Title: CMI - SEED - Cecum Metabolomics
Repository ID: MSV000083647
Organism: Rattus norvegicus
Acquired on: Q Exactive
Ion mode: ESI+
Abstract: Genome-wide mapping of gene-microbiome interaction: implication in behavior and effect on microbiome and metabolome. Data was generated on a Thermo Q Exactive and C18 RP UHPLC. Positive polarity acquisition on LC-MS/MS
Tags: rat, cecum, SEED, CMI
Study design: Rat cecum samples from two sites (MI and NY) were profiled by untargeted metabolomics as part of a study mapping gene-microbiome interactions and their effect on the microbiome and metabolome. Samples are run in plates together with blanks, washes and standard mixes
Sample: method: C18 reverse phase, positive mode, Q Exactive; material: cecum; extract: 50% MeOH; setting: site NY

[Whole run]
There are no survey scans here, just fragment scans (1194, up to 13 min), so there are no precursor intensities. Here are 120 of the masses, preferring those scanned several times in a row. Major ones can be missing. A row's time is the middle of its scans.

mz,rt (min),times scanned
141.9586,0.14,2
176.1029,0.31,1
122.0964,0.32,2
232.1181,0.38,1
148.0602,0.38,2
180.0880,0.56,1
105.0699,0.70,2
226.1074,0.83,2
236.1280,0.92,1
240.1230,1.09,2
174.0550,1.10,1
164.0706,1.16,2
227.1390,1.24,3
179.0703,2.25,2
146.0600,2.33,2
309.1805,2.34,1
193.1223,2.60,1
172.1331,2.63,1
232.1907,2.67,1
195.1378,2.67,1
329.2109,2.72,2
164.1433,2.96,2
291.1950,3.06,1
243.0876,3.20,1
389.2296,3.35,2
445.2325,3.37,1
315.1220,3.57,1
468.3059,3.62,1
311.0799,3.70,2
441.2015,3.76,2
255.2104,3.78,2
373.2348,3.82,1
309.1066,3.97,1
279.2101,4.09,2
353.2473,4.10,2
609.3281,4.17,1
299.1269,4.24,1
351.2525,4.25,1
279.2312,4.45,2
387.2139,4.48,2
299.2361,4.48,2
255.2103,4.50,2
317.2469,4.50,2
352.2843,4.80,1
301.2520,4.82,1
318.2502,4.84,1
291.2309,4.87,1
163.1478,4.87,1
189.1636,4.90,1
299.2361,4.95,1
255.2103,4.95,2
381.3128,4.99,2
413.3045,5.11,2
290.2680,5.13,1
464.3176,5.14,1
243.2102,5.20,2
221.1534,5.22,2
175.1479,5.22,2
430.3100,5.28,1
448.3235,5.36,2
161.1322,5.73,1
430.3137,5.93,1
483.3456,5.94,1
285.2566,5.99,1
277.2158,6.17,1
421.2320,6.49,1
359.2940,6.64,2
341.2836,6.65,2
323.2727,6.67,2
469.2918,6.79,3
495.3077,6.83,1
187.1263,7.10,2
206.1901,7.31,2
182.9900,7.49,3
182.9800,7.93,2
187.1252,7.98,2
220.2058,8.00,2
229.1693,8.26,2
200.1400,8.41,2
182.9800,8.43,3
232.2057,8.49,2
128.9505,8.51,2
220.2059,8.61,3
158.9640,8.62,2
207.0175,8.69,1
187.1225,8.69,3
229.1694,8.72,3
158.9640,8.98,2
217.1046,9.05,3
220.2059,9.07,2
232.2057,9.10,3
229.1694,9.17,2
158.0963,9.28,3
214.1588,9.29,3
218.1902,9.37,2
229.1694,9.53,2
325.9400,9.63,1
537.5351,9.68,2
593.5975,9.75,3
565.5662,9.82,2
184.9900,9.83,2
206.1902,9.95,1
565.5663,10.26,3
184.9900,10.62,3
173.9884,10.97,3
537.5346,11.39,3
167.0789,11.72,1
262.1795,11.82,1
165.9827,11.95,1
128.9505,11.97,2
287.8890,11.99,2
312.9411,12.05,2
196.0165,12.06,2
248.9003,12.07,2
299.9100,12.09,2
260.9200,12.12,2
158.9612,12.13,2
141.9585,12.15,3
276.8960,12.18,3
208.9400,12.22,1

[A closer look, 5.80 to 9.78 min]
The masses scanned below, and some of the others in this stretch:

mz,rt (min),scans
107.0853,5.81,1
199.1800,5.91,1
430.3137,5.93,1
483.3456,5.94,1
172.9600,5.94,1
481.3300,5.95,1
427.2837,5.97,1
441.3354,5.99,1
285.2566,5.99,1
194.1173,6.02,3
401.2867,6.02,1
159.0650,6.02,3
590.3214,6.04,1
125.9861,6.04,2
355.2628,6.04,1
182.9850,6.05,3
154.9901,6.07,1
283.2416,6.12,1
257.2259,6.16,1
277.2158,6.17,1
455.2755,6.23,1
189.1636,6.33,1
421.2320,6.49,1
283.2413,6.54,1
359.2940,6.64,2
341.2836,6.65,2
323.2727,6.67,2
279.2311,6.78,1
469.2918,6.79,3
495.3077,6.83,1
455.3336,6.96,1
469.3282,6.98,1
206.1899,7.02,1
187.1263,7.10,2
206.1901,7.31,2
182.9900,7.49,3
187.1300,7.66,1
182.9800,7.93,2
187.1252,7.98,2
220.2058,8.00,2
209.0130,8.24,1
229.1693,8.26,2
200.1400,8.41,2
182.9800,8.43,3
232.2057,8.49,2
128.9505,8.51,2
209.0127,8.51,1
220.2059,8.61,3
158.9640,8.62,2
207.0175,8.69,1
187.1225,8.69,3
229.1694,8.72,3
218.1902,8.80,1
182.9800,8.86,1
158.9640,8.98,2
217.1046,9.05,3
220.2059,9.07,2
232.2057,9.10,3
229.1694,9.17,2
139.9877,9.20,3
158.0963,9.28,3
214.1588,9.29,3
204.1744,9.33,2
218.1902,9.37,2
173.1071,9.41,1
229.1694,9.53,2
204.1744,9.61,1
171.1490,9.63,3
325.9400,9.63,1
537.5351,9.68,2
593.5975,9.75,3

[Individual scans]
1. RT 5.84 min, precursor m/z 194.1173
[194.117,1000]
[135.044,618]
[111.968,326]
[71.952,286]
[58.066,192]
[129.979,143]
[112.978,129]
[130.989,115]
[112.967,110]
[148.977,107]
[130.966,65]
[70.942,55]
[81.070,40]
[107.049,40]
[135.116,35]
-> C11H16NO2+; most likely C11H16NO2 as [M]+. No structure assigned.

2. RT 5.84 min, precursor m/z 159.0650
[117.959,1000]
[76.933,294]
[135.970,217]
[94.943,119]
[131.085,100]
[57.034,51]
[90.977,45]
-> Reads as inorganic or metal-containing ion.

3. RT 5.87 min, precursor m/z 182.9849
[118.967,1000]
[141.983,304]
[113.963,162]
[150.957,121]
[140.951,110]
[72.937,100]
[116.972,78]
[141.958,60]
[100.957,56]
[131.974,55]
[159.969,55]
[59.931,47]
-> Reads as inorganic or metal-containing ion.

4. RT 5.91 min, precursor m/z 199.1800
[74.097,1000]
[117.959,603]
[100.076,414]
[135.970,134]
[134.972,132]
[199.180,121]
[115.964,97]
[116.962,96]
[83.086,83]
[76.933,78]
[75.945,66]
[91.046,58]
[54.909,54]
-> C11H23N2O+; most likely C11H22N2O as [M+H]+. No structure assigned. Likely class: Organic carbonic acids and derivatives.
Ranked candidates for C11H22N2O [M+H]+:
- 3-cyclohexyl-1,1-diethylurea, CCN(CC)C(=O)NC1CCCCC1 (0.49)
- none of these (0.51)
Peak assignments:
- 199.180 C11H23N2O+ (precursor)
- 100.076 C5H10NO+
- 83.086 C6H11+
- 74.097 C4H12N+

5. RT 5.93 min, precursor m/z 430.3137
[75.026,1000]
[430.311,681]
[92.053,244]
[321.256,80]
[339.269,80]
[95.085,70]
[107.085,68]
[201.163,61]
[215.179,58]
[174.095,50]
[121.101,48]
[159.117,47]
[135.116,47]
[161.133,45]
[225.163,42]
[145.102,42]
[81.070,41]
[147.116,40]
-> C27H44NOS+; most likely C27H47NO3S as [M+H-2H2O]+. No structure assigned.
Ranked candidates for C27H47NO3S [M+H-2H2O]+:
- CSCCNC(=O)CCC(C)C1CCC2C3C(O)CC4CC(O)CCC4(C)C3CCC12C (0.24)
- CSCCNC(=O)CCC(C)C1CCC2C3CC(O)C4CC(O)CCC4(C)C3CCC12C (in silico) (0.11)
- CSCCNC(=O)CCC(C)C1CCC2C3CCC4CC(O)CCC4(C)C3CC(O)C12C (0.04)
- none of these (0.61)
Peak assignments:
- 430.311 C27H44NOS+ (precursor)
- 339.269 C24H35O+
- 321.256 C24H33+
- 225.163 C17H21+
- 215.179 C16H23+
- 201.163 C15H21+
- 174.095 C8H16NOS+
- 161.133 C12H17+
- 159.117 C12H15+
- 147.116 C11H15+
- 145.102 C11H13+
- 135.116 C10H15+
- 121.101 C9H13+
- 107.085 C8H11+
- 95.085 C7H11+
- 92.053 C3H10NS+
- 81.070 C6H9+
- 75.026 C3H7S+

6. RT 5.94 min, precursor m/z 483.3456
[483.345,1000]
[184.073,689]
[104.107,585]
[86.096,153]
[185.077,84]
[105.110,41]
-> Fragments with one fitting formula: 104.107 C5H14NO+, 86.096 C5H12N+.

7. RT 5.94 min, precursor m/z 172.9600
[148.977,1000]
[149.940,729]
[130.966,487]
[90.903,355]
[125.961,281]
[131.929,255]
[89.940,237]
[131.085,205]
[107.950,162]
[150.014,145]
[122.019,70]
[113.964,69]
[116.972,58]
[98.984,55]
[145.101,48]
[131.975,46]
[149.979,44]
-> Reads as inorganic or metal-containing ion.

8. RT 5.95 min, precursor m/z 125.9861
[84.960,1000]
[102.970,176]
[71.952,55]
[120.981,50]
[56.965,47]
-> Reads as inorganic or metal-containing ion.

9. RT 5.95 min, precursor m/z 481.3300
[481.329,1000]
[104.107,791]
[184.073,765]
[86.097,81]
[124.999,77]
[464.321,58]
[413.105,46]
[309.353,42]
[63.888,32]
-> Fragments with one fitting formula: 104.107 C5H14NO+, 86.097 C5H12N+.

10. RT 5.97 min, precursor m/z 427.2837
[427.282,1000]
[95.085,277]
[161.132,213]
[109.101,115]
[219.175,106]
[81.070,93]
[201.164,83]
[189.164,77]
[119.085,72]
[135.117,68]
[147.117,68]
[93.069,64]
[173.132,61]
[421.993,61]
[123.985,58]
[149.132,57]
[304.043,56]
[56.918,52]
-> Tentative composition C27H39O4+. This scan alone may not settle the call.
Peak assignments:
- 427.282 C27H39O4+ (precursor)
- 201.164 C15H21+
- 189.164 C14H21+
- 173.132 C13H17+
- 161.132 C12H17+
- 149.132 C11H17+
- 147.117 C11H15+
- 135.117 C10H15+
- 119.085 C9H11+
- 109.101 C8H13+
- 95.085 C7H11+
- 93.069 C7H9+
- 81.070 C6H9+

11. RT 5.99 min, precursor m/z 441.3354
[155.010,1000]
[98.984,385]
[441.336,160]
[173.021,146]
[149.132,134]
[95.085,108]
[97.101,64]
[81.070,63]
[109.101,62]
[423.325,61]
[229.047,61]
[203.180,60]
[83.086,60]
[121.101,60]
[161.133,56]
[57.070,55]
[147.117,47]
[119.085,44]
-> Composition C29H45O3+; not identified further. This scan alone may not settle the call. Much of the strong signal is not assigned to this ion.

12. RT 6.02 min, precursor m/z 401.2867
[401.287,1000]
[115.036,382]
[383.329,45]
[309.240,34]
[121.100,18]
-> C20H42NaO6+; most likely C20H42O6 as [M+Na]+. No structure assigned.
Peak assignments:
- 401.287 C20H42NaO6+ (precursor)
- 309.240 C17H34NaO3+
- 121.100 C9H13+
- 115.036 C3H8NaO3+

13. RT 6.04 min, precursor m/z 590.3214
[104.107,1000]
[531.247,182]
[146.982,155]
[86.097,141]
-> Tentatively the lipid LPC 22:6 (C30H50NO7P, [M+Na]+).
Peak assignments:
- 531.247 C27H41NaO7P+
- 146.982 C2H5NaO4P+
- 104.107 C5H14NO+
- 86.097 C5H12N+

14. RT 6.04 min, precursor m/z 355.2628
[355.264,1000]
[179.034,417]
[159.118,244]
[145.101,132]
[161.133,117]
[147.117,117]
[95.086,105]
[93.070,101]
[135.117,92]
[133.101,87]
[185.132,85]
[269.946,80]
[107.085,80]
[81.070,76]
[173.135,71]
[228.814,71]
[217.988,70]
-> Composition C24H35O2+; not identified further.
Peak assignments:
- 355.264 C24H35O2+ (precursor)
- 185.132 C14H17+
- 161.133 C12H17+
- 159.118 C12H15+
- 147.117 C11H15+
- 145.101 C11H13+
- 135.117 C10H15+
- 133.101 C10H13+
- 107.085 C8H11+
- 95.086 C7H11+
- 93.070 C7H9+
- 81.070 C6H9+

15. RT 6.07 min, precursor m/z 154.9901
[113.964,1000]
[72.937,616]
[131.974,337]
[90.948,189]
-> Reads as inorganic or metal-containing ion.

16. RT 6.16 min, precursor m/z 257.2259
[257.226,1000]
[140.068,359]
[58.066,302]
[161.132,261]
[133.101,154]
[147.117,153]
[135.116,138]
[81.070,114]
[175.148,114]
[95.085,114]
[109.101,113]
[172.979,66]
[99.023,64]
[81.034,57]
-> Composition C19H29+; not identified further.
Peak assignments:
- 257.226 C19H29+ (precursor)
- 175.148 C13H19+
- 161.132 C12H17+
- 147.117 C11H15+
- 135.116 C10H15+
- 133.101 C10H13+
- 109.101 C8H13+
- 95.085 C7H11+
- 81.070 C6H9+

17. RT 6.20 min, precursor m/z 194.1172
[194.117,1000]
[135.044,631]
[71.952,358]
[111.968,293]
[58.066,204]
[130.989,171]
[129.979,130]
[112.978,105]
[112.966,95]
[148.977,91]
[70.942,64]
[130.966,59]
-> C11H16NO2+; most likely C11H16NO2 as [M]+. No structure assigned.

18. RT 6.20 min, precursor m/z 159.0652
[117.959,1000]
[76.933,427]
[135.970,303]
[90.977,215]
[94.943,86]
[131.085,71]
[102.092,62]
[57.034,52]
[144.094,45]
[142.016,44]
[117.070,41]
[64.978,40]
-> Reads as inorganic or metal-containing ion. This scan alone may not settle the call.

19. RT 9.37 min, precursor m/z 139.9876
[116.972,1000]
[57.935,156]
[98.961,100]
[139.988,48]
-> Likely nickel adduct ion: NiC4H6N2+.

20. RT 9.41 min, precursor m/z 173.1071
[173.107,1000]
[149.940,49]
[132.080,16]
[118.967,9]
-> Tentative composition C11H13N2+. This scan alone may not settle the call.

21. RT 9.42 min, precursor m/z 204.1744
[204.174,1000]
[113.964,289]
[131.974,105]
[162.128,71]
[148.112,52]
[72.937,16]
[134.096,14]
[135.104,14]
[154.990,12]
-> Tentative composition C14H22N+. This scan alone may not settle the call.

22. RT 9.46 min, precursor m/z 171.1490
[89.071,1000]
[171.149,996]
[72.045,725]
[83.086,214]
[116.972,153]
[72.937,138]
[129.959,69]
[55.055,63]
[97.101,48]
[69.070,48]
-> Tentatively 3-Cyclohexyl-1,1-dimethylurea, CN(C)C(=O)NC1CCCCC1 (C9H18N2O, [M+H]+).
Ranked candidates for C9H18N2O [M+H]+:
- 3-Cyclohexyl-1,1-dimethylurea, CN(C)C(=O)NC1CCCCC1 (0.58)
- none of these (0.42)
Peak assignments:
- 171.149 C9H19N2O+ (precursor)
- 97.101 C7H13+
- 89.071 C3H9N2O+
- 83.086 C6H11+
- 72.045 C3H6NO+
- 69.070 C5H9+
- 55.055 C4H7+

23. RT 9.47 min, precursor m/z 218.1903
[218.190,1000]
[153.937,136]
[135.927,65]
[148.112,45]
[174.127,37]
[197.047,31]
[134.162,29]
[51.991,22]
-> Composition C15H24N+; not identified further. This scan alone may not settle the call.

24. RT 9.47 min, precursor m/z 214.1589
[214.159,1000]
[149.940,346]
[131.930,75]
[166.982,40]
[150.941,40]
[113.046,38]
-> Reads as inorganic or metal-containing ion. This scan alone may not settle the call.

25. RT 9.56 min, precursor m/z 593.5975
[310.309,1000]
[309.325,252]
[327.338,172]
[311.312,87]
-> Likely CCCCCCCCCCCCCCCCCC(=O)NCCNC(=O)CCCCCCCCCCCCCCCCC or a close isomer (C38H76N2O2, [M+H]+). Likely class: Fatty Acyls.
Peak assignments:
- 327.338 C20H43N2O+
- 310.309 C20H40NO+
- 309.325 C20H41N2+

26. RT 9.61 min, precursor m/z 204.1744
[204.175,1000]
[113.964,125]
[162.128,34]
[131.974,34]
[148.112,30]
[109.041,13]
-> Tentative composition C14H22N+.

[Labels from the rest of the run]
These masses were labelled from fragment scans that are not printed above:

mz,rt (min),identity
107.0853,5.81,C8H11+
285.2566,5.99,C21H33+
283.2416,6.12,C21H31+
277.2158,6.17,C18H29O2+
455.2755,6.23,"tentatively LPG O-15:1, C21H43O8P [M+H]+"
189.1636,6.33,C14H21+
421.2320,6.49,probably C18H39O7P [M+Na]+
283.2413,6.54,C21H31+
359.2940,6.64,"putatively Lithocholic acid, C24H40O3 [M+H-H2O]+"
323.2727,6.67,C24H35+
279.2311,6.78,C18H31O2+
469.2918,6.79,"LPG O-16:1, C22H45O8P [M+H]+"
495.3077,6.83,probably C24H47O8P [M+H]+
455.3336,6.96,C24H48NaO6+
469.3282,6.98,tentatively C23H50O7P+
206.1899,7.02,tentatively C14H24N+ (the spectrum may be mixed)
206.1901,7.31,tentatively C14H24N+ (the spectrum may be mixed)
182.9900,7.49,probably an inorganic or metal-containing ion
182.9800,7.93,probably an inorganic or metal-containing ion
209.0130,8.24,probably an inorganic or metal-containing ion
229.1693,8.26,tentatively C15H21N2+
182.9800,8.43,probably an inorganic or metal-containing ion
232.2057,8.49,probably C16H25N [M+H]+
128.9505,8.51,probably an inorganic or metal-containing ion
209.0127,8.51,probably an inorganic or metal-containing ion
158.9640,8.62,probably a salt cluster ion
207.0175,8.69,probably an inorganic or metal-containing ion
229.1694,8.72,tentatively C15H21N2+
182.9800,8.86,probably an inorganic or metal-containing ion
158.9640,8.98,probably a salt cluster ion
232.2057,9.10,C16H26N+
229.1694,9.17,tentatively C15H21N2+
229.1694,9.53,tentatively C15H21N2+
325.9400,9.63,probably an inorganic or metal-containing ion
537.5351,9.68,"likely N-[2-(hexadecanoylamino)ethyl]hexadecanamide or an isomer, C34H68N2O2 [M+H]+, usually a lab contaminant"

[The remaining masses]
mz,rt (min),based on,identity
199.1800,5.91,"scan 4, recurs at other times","probably C11H22N2O [M+H]+ (perhaps background, or a peak's tail)"
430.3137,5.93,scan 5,probably C27H47NO3S [M+H-2H2O]+
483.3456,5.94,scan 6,unknown
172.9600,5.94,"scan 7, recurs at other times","probably an inorganic or metal-containing ion (perhaps background, or a peak's tail)"
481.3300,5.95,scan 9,unknown
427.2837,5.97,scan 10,tentatively C27H39O4+
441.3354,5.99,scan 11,probably C29H45O3+ (the spectrum may be mixed)
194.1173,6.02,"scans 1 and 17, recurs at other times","probably C11H16NO2 [M]+ (perhaps background, or a peak's tail)"
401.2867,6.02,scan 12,probably C20H42O6 [M+Na]+
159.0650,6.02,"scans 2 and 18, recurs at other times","probably an inorganic or metal-containing ion (perhaps background, or a peak's tail)"
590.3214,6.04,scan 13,"tentatively LPC 22:6, C30H50NO7P [M+Na]+"
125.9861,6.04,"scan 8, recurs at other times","probably an inorganic or metal-containing ion (perhaps background, or a peak's tail)"
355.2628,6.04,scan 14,C24H35O2+
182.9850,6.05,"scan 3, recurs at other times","probably an inorganic or metal-containing ion (perhaps background, or a peak's tail)"
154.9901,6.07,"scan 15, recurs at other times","probably an inorganic or metal-containing ion (perhaps background, or a peak's tail)"
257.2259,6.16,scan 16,C19H29+
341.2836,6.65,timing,probably [M+H-2H2O]+ of the molecule that gives 359.2940 (putatively Lithocholic acid)
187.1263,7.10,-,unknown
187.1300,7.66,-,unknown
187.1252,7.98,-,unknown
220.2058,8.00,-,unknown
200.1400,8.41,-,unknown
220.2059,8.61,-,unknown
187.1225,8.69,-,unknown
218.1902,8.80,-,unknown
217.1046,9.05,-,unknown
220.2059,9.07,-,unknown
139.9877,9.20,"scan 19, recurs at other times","probably a nickel adduct ion (perhaps background, or a peak's tail)"
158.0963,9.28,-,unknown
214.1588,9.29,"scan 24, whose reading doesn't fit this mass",unknown
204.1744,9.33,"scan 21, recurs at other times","tentatively C14H22N+ (perhaps background, or a peak's tail)"
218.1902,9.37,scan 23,probably C15H24N+
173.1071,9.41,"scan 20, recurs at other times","tentatively C11H13N2+ (perhaps background, or a peak's tail)"
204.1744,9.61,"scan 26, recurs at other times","tentatively C14H22N+ (perhaps background, or a peak's tail)"
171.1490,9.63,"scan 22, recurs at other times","tentatively 3-Cyclohexyl-1,1-dimethylurea, C9H18N2O [M+H]+ (perhaps background, or a peak's tail)"
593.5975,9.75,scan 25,"likely CCCCCCCCCCCCCCCCCC(=O)NCCNC(=O)CCCCCCCCCCCCCCCCC or an isomer, C38H76N2O2 [M+H]+, usually a lab contaminant"

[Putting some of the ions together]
- At 6.64 min, 2 masses probably come from one molecule, putatively Lithocholic acid (C24H40O3): 359.2940 [M+H-H2O]+ and 341.2836 [M+H-2H2O]+.